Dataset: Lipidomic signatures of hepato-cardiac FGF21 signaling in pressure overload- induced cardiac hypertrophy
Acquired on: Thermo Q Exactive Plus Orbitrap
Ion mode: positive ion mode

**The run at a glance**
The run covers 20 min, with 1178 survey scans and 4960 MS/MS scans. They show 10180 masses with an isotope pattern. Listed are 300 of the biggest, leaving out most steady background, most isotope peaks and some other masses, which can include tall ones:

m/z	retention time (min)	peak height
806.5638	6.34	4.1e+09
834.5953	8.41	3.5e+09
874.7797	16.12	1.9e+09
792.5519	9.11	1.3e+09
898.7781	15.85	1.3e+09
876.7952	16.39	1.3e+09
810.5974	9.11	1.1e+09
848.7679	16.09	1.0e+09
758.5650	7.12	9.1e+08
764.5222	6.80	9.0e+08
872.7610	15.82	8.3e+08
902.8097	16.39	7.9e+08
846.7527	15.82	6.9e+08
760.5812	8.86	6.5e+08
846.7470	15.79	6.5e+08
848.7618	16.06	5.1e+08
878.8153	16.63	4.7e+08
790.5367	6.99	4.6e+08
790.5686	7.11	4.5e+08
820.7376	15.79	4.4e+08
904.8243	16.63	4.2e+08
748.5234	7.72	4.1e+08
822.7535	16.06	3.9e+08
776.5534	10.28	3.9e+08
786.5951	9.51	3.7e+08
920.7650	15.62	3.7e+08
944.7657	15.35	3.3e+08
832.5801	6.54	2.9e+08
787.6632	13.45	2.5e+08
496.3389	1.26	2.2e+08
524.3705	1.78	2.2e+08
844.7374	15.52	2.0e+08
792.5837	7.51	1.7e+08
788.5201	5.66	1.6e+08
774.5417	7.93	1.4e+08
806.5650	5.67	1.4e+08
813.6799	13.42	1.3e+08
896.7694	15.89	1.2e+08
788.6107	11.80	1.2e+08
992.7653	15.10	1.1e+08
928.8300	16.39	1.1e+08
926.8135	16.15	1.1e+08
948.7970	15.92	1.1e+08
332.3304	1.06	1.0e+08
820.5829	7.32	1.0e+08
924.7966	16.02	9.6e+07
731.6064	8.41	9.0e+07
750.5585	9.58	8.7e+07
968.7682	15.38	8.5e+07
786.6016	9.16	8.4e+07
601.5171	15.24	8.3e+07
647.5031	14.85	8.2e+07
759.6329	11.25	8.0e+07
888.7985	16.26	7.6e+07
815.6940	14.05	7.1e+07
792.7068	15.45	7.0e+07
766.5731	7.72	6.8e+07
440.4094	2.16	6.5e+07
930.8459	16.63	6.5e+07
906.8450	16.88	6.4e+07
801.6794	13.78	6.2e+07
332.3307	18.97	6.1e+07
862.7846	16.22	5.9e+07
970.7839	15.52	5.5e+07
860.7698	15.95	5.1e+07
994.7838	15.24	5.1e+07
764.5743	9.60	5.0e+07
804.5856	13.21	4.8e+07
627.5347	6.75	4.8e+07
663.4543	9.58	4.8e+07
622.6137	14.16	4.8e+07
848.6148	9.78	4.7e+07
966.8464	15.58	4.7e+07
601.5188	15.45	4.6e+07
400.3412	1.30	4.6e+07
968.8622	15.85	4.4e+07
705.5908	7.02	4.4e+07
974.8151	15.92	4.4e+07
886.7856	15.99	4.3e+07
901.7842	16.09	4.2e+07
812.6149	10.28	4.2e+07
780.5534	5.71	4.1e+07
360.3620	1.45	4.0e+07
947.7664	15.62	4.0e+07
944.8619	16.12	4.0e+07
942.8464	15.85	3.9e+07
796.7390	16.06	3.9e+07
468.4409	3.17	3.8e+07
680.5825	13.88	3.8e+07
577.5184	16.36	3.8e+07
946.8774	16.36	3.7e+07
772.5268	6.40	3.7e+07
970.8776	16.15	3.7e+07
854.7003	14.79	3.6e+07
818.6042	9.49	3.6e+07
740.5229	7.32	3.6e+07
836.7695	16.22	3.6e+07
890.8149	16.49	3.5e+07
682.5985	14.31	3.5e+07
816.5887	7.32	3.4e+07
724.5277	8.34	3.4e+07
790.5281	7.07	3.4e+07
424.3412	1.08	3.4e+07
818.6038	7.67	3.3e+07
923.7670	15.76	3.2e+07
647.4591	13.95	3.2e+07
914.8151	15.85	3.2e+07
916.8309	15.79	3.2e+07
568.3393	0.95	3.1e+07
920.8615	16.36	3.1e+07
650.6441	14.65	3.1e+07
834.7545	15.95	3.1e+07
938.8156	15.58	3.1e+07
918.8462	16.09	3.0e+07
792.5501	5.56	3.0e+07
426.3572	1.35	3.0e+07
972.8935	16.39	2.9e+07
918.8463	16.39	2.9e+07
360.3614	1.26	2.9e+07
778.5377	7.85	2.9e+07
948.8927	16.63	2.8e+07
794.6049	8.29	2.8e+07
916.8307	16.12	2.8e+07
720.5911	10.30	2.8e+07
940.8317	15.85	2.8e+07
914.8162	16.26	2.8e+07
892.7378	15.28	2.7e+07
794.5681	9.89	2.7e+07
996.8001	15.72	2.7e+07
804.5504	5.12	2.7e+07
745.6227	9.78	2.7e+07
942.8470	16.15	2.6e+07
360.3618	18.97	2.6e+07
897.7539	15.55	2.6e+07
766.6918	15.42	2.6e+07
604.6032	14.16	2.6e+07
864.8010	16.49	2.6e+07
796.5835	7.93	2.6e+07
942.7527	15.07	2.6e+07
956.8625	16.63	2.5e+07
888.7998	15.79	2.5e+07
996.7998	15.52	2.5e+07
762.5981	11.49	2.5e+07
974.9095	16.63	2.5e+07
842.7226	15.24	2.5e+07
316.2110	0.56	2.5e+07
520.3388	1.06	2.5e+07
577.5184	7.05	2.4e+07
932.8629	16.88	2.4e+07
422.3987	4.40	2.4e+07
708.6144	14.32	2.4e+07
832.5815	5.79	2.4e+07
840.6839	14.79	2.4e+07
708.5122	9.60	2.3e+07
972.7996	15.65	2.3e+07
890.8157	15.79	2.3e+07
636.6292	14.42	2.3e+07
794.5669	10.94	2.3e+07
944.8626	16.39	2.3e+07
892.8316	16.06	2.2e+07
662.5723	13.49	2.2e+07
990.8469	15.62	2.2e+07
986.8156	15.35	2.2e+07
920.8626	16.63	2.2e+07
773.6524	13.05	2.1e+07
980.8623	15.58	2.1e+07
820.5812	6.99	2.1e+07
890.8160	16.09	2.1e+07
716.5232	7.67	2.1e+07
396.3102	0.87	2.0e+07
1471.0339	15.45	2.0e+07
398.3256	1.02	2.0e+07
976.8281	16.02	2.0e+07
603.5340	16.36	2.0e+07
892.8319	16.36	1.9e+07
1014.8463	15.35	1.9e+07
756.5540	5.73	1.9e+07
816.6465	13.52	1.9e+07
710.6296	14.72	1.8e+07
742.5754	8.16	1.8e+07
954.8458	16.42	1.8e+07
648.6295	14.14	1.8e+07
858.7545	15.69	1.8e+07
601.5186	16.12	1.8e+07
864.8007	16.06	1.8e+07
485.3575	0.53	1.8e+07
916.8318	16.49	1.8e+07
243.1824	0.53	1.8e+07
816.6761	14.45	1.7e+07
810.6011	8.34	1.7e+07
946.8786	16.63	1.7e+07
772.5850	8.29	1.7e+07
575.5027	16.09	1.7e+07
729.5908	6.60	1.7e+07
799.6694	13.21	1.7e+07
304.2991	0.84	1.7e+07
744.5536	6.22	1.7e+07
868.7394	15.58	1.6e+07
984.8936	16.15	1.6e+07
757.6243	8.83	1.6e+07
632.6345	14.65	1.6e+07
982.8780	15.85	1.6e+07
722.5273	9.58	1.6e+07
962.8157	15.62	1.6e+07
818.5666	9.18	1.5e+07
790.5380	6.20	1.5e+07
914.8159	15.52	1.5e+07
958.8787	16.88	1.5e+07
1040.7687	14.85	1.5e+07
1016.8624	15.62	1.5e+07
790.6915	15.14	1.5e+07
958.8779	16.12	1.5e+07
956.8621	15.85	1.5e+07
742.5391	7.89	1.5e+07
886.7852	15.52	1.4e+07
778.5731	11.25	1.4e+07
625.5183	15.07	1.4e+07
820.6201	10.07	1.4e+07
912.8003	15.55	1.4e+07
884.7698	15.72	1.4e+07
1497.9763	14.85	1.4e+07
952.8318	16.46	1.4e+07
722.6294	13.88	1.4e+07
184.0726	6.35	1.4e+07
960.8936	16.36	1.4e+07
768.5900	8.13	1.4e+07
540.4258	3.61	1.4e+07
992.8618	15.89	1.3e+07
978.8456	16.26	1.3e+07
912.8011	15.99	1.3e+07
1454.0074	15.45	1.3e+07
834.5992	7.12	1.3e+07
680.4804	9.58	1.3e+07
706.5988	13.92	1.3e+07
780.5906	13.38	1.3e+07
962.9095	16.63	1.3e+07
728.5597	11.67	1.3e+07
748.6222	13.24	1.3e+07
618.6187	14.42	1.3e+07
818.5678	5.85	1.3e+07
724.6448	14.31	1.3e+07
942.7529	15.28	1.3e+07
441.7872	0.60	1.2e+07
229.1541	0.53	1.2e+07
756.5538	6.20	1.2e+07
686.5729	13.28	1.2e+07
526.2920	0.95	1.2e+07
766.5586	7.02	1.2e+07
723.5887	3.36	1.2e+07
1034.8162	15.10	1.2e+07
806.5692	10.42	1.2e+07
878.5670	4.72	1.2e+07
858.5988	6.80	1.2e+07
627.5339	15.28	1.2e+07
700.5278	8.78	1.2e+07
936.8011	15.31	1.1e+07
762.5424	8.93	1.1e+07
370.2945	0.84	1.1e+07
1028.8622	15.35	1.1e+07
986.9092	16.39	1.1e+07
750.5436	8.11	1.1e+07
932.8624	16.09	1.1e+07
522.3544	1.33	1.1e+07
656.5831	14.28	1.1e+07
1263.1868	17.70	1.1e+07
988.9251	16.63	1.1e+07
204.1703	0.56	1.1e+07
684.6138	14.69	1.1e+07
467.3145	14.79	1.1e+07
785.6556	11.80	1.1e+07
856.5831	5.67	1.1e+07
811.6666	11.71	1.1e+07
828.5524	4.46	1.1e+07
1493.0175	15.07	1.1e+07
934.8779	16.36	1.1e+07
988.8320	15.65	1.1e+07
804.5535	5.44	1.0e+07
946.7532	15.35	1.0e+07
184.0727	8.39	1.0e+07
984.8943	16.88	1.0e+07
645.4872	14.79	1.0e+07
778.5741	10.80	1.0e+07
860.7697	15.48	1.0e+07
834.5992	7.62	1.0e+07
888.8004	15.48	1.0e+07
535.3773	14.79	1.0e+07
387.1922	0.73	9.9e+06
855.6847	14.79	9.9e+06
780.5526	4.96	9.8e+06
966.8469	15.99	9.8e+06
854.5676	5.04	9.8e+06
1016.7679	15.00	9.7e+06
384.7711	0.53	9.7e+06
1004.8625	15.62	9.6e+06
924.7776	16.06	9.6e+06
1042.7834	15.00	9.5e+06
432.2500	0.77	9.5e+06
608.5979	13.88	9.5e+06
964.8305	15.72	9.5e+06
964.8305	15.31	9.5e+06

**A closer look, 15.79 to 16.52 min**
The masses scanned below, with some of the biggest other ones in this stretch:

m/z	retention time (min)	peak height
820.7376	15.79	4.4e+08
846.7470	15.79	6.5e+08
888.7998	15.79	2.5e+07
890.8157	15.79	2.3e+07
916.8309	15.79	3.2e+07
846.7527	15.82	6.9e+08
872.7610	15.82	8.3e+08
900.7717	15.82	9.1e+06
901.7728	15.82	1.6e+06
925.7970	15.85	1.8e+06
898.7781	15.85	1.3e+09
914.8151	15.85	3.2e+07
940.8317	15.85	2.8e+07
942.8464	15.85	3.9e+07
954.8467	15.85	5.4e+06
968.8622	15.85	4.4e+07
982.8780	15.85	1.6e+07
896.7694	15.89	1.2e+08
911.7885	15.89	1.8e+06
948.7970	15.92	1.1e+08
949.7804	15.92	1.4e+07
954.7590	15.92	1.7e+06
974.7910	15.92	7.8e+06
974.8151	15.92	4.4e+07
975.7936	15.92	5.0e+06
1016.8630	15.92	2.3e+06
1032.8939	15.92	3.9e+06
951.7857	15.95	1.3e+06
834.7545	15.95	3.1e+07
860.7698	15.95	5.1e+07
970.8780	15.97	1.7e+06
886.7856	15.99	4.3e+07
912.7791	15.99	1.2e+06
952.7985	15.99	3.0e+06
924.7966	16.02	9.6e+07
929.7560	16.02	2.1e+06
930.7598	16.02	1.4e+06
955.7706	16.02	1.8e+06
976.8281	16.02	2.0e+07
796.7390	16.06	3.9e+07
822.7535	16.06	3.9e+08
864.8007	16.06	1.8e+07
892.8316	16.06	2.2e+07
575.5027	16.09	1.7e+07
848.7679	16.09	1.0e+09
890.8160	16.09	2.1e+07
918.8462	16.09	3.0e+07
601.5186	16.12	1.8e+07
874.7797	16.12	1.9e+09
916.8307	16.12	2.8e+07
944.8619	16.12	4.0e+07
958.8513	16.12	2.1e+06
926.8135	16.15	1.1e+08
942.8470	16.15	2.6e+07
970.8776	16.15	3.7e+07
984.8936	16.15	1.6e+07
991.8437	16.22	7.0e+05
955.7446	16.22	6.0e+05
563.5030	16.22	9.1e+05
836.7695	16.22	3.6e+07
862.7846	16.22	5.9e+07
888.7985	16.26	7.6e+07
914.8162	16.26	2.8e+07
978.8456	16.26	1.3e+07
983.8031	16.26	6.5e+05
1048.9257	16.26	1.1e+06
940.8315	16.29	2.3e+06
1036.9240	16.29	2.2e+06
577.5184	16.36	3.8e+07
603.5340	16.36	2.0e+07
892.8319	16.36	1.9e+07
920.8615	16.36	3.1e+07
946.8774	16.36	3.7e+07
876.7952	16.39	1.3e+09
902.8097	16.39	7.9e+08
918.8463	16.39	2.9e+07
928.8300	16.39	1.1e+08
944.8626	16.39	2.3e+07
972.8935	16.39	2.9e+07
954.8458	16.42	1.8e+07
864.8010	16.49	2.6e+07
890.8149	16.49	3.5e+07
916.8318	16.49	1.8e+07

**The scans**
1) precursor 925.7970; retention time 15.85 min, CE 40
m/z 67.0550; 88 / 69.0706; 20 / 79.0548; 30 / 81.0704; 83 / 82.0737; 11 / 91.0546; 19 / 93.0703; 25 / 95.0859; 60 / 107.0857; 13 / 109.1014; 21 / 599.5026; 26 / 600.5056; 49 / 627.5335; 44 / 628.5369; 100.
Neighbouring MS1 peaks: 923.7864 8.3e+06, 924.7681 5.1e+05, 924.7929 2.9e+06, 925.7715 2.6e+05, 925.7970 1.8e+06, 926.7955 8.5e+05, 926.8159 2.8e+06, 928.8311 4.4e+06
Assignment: Fragments with one fitting formula: 109.1014 C8H13+, 107.0857 C8H11+, 95.0859 C7H11+, 93.0703 C7H9+, 91.0546 C7H7+, 81.0704 C6H9+, 79.0548 C6H7+, 69.0706 C5H9+, 67.0550 C5H7+. Formula: undetermined. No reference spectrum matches.

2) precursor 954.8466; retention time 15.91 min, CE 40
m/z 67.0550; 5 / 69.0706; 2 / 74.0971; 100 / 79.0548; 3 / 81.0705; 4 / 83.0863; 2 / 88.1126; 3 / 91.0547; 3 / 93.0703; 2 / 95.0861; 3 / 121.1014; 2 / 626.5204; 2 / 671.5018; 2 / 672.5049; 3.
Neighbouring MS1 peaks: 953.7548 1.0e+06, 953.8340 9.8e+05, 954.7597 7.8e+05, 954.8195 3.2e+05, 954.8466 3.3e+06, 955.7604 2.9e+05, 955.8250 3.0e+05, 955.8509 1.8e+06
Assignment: Tentative composition C61H112NO6+. The call may need more than this one scan.
Fragment ions:
  81.0705 C6H9+
  67.0550 C5H7+

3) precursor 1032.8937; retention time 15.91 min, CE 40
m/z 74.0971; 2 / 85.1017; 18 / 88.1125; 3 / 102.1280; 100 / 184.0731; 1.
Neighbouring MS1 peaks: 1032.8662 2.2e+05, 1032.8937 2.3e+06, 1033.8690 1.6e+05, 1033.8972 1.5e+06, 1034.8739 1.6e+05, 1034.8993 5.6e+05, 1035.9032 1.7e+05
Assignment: Tentative composition C67H118NO6+. Class: Glycerolipids.
Fragment ions:
  85.1017 C6H13+

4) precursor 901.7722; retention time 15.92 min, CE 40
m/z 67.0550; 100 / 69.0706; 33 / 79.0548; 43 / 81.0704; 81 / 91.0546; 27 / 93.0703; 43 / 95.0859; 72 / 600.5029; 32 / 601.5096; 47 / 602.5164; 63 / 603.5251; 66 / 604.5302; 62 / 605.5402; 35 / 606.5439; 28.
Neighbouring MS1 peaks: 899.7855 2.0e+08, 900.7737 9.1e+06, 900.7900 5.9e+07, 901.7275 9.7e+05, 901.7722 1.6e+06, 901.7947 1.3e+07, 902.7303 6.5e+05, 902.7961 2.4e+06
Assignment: Fragments with one fitting formula: 95.0859 C7H11+, 93.0703 C7H9+, 91.0546 C7H7+, 81.0704 C6H9+, 79.0548 C6H7+, 69.0706 C5H9+, 67.0550 C5H7+. Formula: undetermined. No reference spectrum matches. The spectrum may be mixed.

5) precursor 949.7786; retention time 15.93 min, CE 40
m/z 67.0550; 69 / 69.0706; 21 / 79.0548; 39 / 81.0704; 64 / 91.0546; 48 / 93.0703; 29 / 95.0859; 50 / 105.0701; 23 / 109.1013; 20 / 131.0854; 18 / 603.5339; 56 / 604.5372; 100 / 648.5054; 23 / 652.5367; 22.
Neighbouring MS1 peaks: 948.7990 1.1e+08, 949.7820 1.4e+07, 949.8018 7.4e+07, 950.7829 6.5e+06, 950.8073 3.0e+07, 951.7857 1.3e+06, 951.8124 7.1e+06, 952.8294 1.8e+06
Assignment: Fragments with one fitting formula: 131.0854 C10H11+, 109.1013 C8H13+, 105.0701 C8H9+, 95.0859 C7H11+, 93.0703 C7H9+, 91.0546 C7H7+, 81.0704 C6H9+, 79.0548 C6H7+, 69.0706 C5H9+, 67.0550 C5H7+. Formula: undetermined. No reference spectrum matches. The spectrum may be mixed.

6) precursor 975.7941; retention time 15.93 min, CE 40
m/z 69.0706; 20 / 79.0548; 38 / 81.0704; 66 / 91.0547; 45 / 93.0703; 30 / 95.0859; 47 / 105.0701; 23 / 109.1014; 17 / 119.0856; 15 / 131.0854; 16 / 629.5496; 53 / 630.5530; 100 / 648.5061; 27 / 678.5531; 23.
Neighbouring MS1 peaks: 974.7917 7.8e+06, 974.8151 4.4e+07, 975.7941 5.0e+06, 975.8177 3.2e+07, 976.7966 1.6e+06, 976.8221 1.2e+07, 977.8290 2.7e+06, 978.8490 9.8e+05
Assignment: Fragments with one fitting formula: 131.0854 C10H11+, 119.0856 C9H11+, 109.1014 C8H13+, 105.0701 C8H9+, 95.0859 C7H11+, 93.0703 C7H9+, 91.0547 C7H7+, 81.0704 C6H9+, 79.0548 C6H7+, 69.0706 C5H9+. Formula: undetermined. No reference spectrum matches. The spectrum may be mixed.

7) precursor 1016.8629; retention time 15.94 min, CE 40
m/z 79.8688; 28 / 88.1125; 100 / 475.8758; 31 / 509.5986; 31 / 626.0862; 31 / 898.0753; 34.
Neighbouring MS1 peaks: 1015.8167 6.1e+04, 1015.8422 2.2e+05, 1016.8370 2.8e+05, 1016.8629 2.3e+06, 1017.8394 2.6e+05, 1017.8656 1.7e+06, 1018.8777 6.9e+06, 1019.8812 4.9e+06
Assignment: Tentative composition C66H114NO6+. Much of the strong signal is not assigned to this ion.

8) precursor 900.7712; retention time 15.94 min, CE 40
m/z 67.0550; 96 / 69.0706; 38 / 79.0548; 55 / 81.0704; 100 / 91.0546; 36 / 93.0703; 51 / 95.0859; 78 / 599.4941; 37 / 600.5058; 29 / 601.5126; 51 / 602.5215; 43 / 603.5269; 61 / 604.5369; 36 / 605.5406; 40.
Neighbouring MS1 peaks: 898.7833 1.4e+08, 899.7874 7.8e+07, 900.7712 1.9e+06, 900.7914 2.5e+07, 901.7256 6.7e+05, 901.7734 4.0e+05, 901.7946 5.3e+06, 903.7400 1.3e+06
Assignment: Fragments with one fitting formula: 95.0859 C7H11+, 93.0703 C7H9+, 91.0546 C7H7+, 81.0704 C6H9+, 79.0548 C6H7+, 69.0706 C5H9+, 67.0550 C5H7+. Formula: undetermined. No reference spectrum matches. The spectrum may be mixed.

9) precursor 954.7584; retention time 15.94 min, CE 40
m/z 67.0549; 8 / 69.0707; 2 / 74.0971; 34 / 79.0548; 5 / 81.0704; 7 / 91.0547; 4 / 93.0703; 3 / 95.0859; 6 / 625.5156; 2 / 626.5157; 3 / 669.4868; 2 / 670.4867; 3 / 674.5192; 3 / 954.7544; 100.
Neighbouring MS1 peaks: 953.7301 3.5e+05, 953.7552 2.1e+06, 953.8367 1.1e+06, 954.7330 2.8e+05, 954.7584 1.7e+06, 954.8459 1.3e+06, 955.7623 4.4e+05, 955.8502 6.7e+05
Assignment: The ion is C61H102NaO6+. What was isolated is the M+1 isotope of that ion. The spectrum may be mixed.

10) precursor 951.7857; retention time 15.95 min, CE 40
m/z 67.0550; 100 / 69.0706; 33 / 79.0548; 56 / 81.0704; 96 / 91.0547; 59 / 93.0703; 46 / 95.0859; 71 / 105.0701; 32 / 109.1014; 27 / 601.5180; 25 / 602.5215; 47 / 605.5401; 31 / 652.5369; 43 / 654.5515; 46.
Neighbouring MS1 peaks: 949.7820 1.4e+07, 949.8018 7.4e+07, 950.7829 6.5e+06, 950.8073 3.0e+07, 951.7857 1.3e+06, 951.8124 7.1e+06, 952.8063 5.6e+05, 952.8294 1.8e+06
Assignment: Fragments with one fitting formula: 109.1014 C8H13+, 105.0701 C8H9+, 95.0859 C7H11+, 93.0703 C7H9+, 91.0547 C7H7+, 81.0704 C6H9+, 79.0548 C6H7+, 69.0706 C5H9+, 67.0550 C5H7+. Formula: undetermined. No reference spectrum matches. The spectrum may be mixed.

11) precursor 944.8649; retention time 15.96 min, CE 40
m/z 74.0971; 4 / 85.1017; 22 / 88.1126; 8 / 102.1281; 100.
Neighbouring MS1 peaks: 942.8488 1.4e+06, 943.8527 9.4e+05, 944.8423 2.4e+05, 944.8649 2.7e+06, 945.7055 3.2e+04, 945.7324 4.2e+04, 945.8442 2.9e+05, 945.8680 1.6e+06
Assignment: Tentative composition C60H114NO6+. The call may need more than this one scan.
Fragment ions:
  85.1017 C6H13+

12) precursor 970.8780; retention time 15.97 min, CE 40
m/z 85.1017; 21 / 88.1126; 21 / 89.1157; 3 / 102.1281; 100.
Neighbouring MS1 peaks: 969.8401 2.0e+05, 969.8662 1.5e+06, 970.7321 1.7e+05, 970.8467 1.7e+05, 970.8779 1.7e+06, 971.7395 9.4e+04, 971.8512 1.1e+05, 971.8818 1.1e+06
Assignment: Tentative composition C62H116NO6+. This scan alone may not settle the call.
Fragment ions:
  85.1017 C6H13+

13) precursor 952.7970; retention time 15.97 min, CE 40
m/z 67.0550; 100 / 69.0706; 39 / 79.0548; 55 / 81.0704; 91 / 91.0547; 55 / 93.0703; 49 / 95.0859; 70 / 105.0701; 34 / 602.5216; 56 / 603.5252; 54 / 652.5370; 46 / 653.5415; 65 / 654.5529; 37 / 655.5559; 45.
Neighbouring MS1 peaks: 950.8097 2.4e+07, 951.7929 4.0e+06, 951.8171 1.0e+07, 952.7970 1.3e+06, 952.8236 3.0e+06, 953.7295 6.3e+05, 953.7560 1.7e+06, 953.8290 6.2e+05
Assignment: Tentative composition C60H106NO7+. This ion alone may not settle the call. The spectrum may be mixed.
Fragment ions:
  653.5415 C42H71NO4+•
  603.5252 C38H69NO4+•
  105.0701 C8H9+
  95.0859 C7H11+
  93.0703 C7H9+
  91.0547 C7H7+
  81.0704 C6H9+
  79.0548 C6H7+
  69.0706 C5H9+
  67.0550 C5H7+

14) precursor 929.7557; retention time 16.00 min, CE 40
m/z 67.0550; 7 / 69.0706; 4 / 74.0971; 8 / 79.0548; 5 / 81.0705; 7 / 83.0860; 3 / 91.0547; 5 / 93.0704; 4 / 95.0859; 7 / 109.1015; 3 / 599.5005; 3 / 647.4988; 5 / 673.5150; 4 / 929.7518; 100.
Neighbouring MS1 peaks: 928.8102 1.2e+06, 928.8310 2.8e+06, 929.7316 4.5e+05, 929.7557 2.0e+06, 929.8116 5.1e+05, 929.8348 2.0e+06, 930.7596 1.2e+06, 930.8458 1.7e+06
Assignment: Fragments with one fitting formula: 109.1015 C8H13+, 95.0859 C7H11+, 93.0704 C7H9+, 91.0547 C7H7+, 83.0860 C6H11+, 81.0705 C6H9+, 79.0548 C6H7+, 74.0971 C4H12N+, 69.0706 C5H9+, 67.0550 C5H7+. Formula: undetermined. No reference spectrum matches. The spectrum may be mixed.

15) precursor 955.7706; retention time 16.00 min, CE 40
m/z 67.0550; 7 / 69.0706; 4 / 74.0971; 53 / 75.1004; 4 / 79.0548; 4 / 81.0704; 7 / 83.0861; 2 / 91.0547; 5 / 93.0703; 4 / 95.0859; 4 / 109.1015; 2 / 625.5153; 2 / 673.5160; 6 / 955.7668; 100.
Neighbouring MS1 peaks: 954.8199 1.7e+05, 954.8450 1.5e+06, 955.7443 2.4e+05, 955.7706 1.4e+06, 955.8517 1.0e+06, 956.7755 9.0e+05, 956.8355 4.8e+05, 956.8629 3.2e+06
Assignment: Fragments with one fitting formula: 95.0859 C7H11+, 93.0703 C7H9+, 91.0547 C7H7+, 81.0704 C6H9+, 79.0548 C6H7+, 74.0971 C4H12N+, 69.0706 C5H9+, 67.0550 C5H7+. Formula: undetermined. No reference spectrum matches. The spectrum may be mixed.

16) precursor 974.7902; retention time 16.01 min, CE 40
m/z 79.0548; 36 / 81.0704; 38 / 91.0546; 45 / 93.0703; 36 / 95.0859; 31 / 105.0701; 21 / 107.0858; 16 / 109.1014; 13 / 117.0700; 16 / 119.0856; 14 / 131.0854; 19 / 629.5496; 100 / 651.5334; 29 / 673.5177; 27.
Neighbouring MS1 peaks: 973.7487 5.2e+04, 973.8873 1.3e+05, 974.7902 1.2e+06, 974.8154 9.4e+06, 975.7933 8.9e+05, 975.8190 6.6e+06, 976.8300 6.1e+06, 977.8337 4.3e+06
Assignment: Fragments with one fitting formula: 131.0854 C10H11+, 119.0856 C9H11+, 117.0700 C9H9+, 109.1014 C8H13+, 107.0858 C8H11+, 105.0701 C8H9+, 95.0859 C7H11+, 93.0703 C7H9+, 91.0546 C7H7+, 81.0704 C6H9+, 79.0548 C6H7+. Formula: undetermined. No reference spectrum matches. The spectrum may be mixed.

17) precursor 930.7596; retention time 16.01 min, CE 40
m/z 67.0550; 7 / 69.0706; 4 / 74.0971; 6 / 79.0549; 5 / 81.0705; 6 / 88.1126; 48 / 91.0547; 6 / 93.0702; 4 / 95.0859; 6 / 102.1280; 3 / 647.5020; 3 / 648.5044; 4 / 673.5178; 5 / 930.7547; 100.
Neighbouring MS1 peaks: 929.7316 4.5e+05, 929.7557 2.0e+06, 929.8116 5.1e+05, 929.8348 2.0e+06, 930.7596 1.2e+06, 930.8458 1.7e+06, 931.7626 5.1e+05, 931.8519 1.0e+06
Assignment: Tentative composition C59H102NaO6+. What was isolated is the M+1 isotope of that ion. The spectrum may be mixed.

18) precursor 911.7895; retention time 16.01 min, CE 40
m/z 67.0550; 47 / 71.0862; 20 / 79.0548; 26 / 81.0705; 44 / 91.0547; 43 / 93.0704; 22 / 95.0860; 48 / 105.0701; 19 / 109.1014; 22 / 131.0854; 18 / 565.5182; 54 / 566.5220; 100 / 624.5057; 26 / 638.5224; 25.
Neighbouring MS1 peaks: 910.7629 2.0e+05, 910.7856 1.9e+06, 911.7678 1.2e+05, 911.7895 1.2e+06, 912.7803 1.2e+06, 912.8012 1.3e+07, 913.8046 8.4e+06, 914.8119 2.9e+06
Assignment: The ion is C58H104NO6+. Class: Glycerolipids. What was isolated is the M+1 isotope of that ion.

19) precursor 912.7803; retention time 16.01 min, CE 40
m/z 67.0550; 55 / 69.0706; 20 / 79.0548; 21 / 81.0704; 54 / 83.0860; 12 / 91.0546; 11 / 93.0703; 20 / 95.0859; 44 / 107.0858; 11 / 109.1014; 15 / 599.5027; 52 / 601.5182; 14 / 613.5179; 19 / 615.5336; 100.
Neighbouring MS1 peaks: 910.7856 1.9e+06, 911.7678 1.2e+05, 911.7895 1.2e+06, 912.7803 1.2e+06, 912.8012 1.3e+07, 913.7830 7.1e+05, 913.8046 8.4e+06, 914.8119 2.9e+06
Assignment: Fragments with one fitting formula: 109.1014 C8H13+, 107.0858 C8H11+, 95.0859 C7H11+, 93.0703 C7H9+, 91.0546 C7H7+, 83.0860 C6H11+, 81.0704 C6H9+, 79.0548 C6H7+, 69.0706 C5H9+, 67.0550 C5H7+. Formula: undetermined. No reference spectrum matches. The spectrum may be mixed.

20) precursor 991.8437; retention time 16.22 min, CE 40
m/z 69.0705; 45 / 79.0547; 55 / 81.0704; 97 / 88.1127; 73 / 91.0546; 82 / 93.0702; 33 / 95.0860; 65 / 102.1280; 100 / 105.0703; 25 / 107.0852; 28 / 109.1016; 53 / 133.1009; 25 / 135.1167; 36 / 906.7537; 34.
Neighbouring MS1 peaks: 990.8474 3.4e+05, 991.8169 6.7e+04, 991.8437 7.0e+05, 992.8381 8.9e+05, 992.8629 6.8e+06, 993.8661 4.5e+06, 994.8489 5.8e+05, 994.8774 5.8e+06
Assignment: Fragments with one fitting formula: 135.1167 C10H15+, 133.1009 C10H13+, 109.1016 C8H13+, 107.0852 C8H11+, 105.0703 C8H9+, 102.1280 C6H16N+, 95.0860 C7H11+, 93.0702 C7H9+, 91.0546 C7H7+, 88.1127 C5H14N+, 81.0704 C6H9+, 79.0547 C6H7+, 69.0705 C5H9+. Formula: undetermined. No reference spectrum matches.

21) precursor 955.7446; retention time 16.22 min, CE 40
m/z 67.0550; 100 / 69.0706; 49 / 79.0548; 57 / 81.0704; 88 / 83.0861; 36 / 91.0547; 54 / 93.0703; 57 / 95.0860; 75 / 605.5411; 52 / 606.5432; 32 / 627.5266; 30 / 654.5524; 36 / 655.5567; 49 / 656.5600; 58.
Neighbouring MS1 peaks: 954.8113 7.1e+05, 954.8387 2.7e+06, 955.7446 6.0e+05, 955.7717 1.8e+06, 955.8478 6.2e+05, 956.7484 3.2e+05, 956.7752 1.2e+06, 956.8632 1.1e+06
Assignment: Tentative composition C61H104KO5+. The spectrum may be mixed.
Fragment ions:
  655.5567 C45H76K+
  654.5524 C45H75K+•
  627.5266 C43H72K+
  605.5411 C41H74K+
  95.0860 C7H11+
  93.0703 C7H9+
  91.0547 C7H7+
  83.0861 C6H11+
  81.0704 C6H9+
  79.0548 C6H7+
  69.0706 C5H9+
  67.0550 C5H7+

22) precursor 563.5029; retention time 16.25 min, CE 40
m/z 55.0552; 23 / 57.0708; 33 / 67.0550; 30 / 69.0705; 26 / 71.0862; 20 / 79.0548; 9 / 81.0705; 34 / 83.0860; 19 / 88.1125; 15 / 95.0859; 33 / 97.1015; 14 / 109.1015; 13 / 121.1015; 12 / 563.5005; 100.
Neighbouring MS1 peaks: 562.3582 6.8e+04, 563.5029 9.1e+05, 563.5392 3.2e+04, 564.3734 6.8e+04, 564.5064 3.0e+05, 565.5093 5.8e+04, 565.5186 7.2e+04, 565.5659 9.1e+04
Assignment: Fragments with one fitting formula: 121.1015 C9H13+, 109.1015 C8H13+, 97.1015 C7H13+, 95.0859 C7H11+, 88.1125 C5H14N+, 83.0860 C6H11+, 81.0705 C6H9+, 79.0548 C6H7+, 71.0862 C5H11+, 69.0705 C5H9+, 67.0550 C5H7+, 57.0708 C4H9+, 55.0552 C4H7+. Formula: undetermined. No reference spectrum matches.

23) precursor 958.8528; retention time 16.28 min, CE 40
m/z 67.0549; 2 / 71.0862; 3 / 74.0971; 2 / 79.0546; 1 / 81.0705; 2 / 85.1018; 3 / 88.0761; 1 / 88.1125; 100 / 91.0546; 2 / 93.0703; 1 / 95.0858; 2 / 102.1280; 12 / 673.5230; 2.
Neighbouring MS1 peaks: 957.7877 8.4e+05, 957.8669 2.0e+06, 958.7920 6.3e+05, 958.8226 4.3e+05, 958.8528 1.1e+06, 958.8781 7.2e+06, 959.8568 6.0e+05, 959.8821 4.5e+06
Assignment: Fragments with one fitting formula: 102.1280 C6H16N+, 88.1125 C5H14N+. Formula: undetermined. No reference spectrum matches. The spectrum may be mixed.

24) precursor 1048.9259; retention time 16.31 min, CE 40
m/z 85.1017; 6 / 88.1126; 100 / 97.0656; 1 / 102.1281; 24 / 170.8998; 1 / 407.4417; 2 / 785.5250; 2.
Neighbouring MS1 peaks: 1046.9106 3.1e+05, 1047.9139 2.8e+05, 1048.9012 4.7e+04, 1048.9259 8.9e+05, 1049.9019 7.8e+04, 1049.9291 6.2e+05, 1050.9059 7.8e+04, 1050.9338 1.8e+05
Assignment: Fragments with one fitting formula: 102.1281 C6H16N+, 88.1126 C5H14N+, 85.1017 C6H13+. Formula: undetermined. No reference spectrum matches.

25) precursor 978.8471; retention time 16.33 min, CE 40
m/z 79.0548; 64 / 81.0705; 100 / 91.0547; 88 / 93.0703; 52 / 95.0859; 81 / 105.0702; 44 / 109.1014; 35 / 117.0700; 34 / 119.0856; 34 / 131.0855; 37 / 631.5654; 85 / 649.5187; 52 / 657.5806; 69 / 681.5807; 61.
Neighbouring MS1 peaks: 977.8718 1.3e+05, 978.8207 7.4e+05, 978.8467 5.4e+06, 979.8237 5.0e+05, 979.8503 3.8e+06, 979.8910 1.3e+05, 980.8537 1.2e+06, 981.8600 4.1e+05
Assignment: triacylglycerol; TG 60:7; C63H108O6; [M+NH4]+.
Fragment ions:
  681.5807 C45H77O4+
  657.5806 C43H77O4+
  649.5187 C43H69O4+
  631.5654 C41H75O4+
  131.0855 C10H11+
  119.0856 C9H11+
  117.0700 C9H9+
  109.1014 C8H13+
  105.0702 C8H9+
  95.0859 C7H11+
  93.0703 C7H9+
  91.0547 C7H7+
  81.0705 C6H9+
  79.0548 C6H7+

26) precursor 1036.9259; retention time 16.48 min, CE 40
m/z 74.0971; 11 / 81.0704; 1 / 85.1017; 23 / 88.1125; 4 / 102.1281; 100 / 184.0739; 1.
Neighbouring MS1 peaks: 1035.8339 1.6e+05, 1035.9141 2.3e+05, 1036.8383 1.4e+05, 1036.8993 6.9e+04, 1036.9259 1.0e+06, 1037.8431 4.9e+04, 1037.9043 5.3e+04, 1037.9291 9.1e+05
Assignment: Tentative composition C65H123NNaO6+. This ion alone may not settle the call.
Fragment ions:
  102.1281 C6H16N+
  88.1125 C5H14N+
  85.1017 C6H13+
  74.0971 C4H12N+

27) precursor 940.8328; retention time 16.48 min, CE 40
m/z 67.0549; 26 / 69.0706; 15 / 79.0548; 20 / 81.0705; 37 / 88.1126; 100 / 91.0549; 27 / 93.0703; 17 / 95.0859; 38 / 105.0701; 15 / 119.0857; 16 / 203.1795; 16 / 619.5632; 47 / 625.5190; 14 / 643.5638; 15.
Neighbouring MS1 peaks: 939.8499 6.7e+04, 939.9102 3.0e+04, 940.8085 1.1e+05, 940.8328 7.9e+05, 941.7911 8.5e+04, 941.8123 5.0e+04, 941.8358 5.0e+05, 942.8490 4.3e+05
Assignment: The ion is C60H110NO6+. Class: Glycerolipids.
Fragment ions:
  625.5190 C41H69O4+
  203.1795 C15H23+
  119.0857 C9H11+
  105.0701 C8H9+
  95.0859 C7H11+
  93.0703 C7H9+
  91.0549 C7H7+
  81.0705 C6H9+
  79.0548 C6H7+
  69.0706 C5H9+
  67.0549 C5H7+

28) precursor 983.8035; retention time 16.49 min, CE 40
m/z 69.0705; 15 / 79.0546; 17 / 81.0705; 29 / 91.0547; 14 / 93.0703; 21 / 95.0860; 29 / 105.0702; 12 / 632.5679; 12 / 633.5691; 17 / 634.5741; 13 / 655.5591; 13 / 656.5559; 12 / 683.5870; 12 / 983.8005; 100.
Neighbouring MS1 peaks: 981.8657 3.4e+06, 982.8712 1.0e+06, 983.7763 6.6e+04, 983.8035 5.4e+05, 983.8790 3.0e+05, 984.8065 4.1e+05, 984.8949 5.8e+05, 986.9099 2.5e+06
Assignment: Comes out with scan 25, and together they fit one molecule, C63H108O6, as [M+NH4]+ there and [M+Na]+ here. That would make the ion C63H108NaO6+.
Fragment ions:
  983.8005 C63H108NaO6+ (precursor)
  634.5741 C44H74O2+•
  105.0702 C8H9+
  95.0860 C7H11+
  93.0703 C7H9+
  91.0547 C7H7+
  81.0705 C6H9+
  79.0546 C6H7+
  69.0705 C5H9+

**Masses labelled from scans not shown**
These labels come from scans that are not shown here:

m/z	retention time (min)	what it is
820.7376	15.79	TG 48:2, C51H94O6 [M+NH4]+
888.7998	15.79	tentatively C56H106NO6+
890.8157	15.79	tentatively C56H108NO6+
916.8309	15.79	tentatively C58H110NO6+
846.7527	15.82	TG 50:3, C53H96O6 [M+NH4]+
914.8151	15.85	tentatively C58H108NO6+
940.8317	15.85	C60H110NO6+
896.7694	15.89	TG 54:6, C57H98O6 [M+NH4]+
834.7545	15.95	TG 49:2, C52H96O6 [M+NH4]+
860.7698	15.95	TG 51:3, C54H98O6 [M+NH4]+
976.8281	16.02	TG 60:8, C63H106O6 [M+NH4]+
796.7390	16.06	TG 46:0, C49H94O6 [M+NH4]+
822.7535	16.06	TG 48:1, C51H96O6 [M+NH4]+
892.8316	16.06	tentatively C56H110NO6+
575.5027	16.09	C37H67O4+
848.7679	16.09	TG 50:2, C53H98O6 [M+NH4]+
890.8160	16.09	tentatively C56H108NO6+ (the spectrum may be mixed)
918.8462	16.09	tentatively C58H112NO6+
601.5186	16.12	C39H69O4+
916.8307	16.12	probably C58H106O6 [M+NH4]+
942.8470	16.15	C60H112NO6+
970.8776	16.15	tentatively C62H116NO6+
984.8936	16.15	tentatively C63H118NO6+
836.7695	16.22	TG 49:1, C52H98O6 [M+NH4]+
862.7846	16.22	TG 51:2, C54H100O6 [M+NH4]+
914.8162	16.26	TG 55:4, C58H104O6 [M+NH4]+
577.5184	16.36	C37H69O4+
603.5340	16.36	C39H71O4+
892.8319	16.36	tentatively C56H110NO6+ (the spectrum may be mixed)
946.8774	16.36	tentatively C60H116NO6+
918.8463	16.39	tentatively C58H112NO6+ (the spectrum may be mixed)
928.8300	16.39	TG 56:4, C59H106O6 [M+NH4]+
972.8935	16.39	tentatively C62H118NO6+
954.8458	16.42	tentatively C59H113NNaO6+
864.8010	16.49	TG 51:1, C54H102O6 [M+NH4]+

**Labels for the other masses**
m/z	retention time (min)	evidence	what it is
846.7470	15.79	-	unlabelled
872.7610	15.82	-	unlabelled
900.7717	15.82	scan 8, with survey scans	probably an isotope peak of 898.7635
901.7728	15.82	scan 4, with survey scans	probably an isotope peak of 898.7635
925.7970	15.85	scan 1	unlabelled
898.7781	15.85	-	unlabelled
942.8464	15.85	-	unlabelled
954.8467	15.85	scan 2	tentatively C61H112NO6+
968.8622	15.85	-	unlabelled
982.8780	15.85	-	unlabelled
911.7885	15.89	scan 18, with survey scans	probably an isotope peak of 910.7851
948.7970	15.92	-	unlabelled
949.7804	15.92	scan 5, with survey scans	probably an isotope peak of 948.7760
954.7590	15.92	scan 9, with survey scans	probably an isotope peak of 953.7552
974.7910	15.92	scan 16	unlabelled
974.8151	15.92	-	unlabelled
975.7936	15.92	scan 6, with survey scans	probably an isotope peak of 974.7910
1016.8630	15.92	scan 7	tentatively C66H114NO6+ (the spectrum may be mixed)
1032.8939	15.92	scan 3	tentatively C67H118NO6+
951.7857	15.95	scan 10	unlabelled
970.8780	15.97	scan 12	tentatively C62H116NO6+
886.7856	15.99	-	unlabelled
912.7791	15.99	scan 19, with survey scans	probably an isotope peak of 910.7851
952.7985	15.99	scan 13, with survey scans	probably an isotope peak of 951.7949, and not the ion that its scan alone suggests
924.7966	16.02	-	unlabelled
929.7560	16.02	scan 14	unlabelled
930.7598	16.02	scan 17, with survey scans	probably an isotope peak of 929.7560
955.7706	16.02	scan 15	unlabelled
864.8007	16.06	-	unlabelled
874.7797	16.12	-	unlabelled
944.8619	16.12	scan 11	tentatively C60H114NO6+
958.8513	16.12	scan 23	unlabelled
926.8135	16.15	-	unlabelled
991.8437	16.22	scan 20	unlabelled
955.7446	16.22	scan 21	tentatively C61H104KO5+ (the spectrum may be mixed)
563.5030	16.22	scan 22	unlabelled
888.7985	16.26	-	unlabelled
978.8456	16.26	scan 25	TG 60:7, C63H108O6 [M+NH4]+
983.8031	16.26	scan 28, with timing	probably [M+Na]+ of the molecule that gives 978.8456 (TG 60:7)
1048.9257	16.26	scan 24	unlabelled
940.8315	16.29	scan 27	C60H110NO6+
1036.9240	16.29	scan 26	tentatively C65H123NNaO6+
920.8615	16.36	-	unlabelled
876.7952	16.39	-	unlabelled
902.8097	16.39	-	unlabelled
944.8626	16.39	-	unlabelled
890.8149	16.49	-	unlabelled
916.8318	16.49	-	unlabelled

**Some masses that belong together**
- At 16.26 min, 2 masses probably come from one molecule, TG 60:7 (C63H108O6): 978.8456 [M+NH4]+ and 983.8031 [M+Na]+.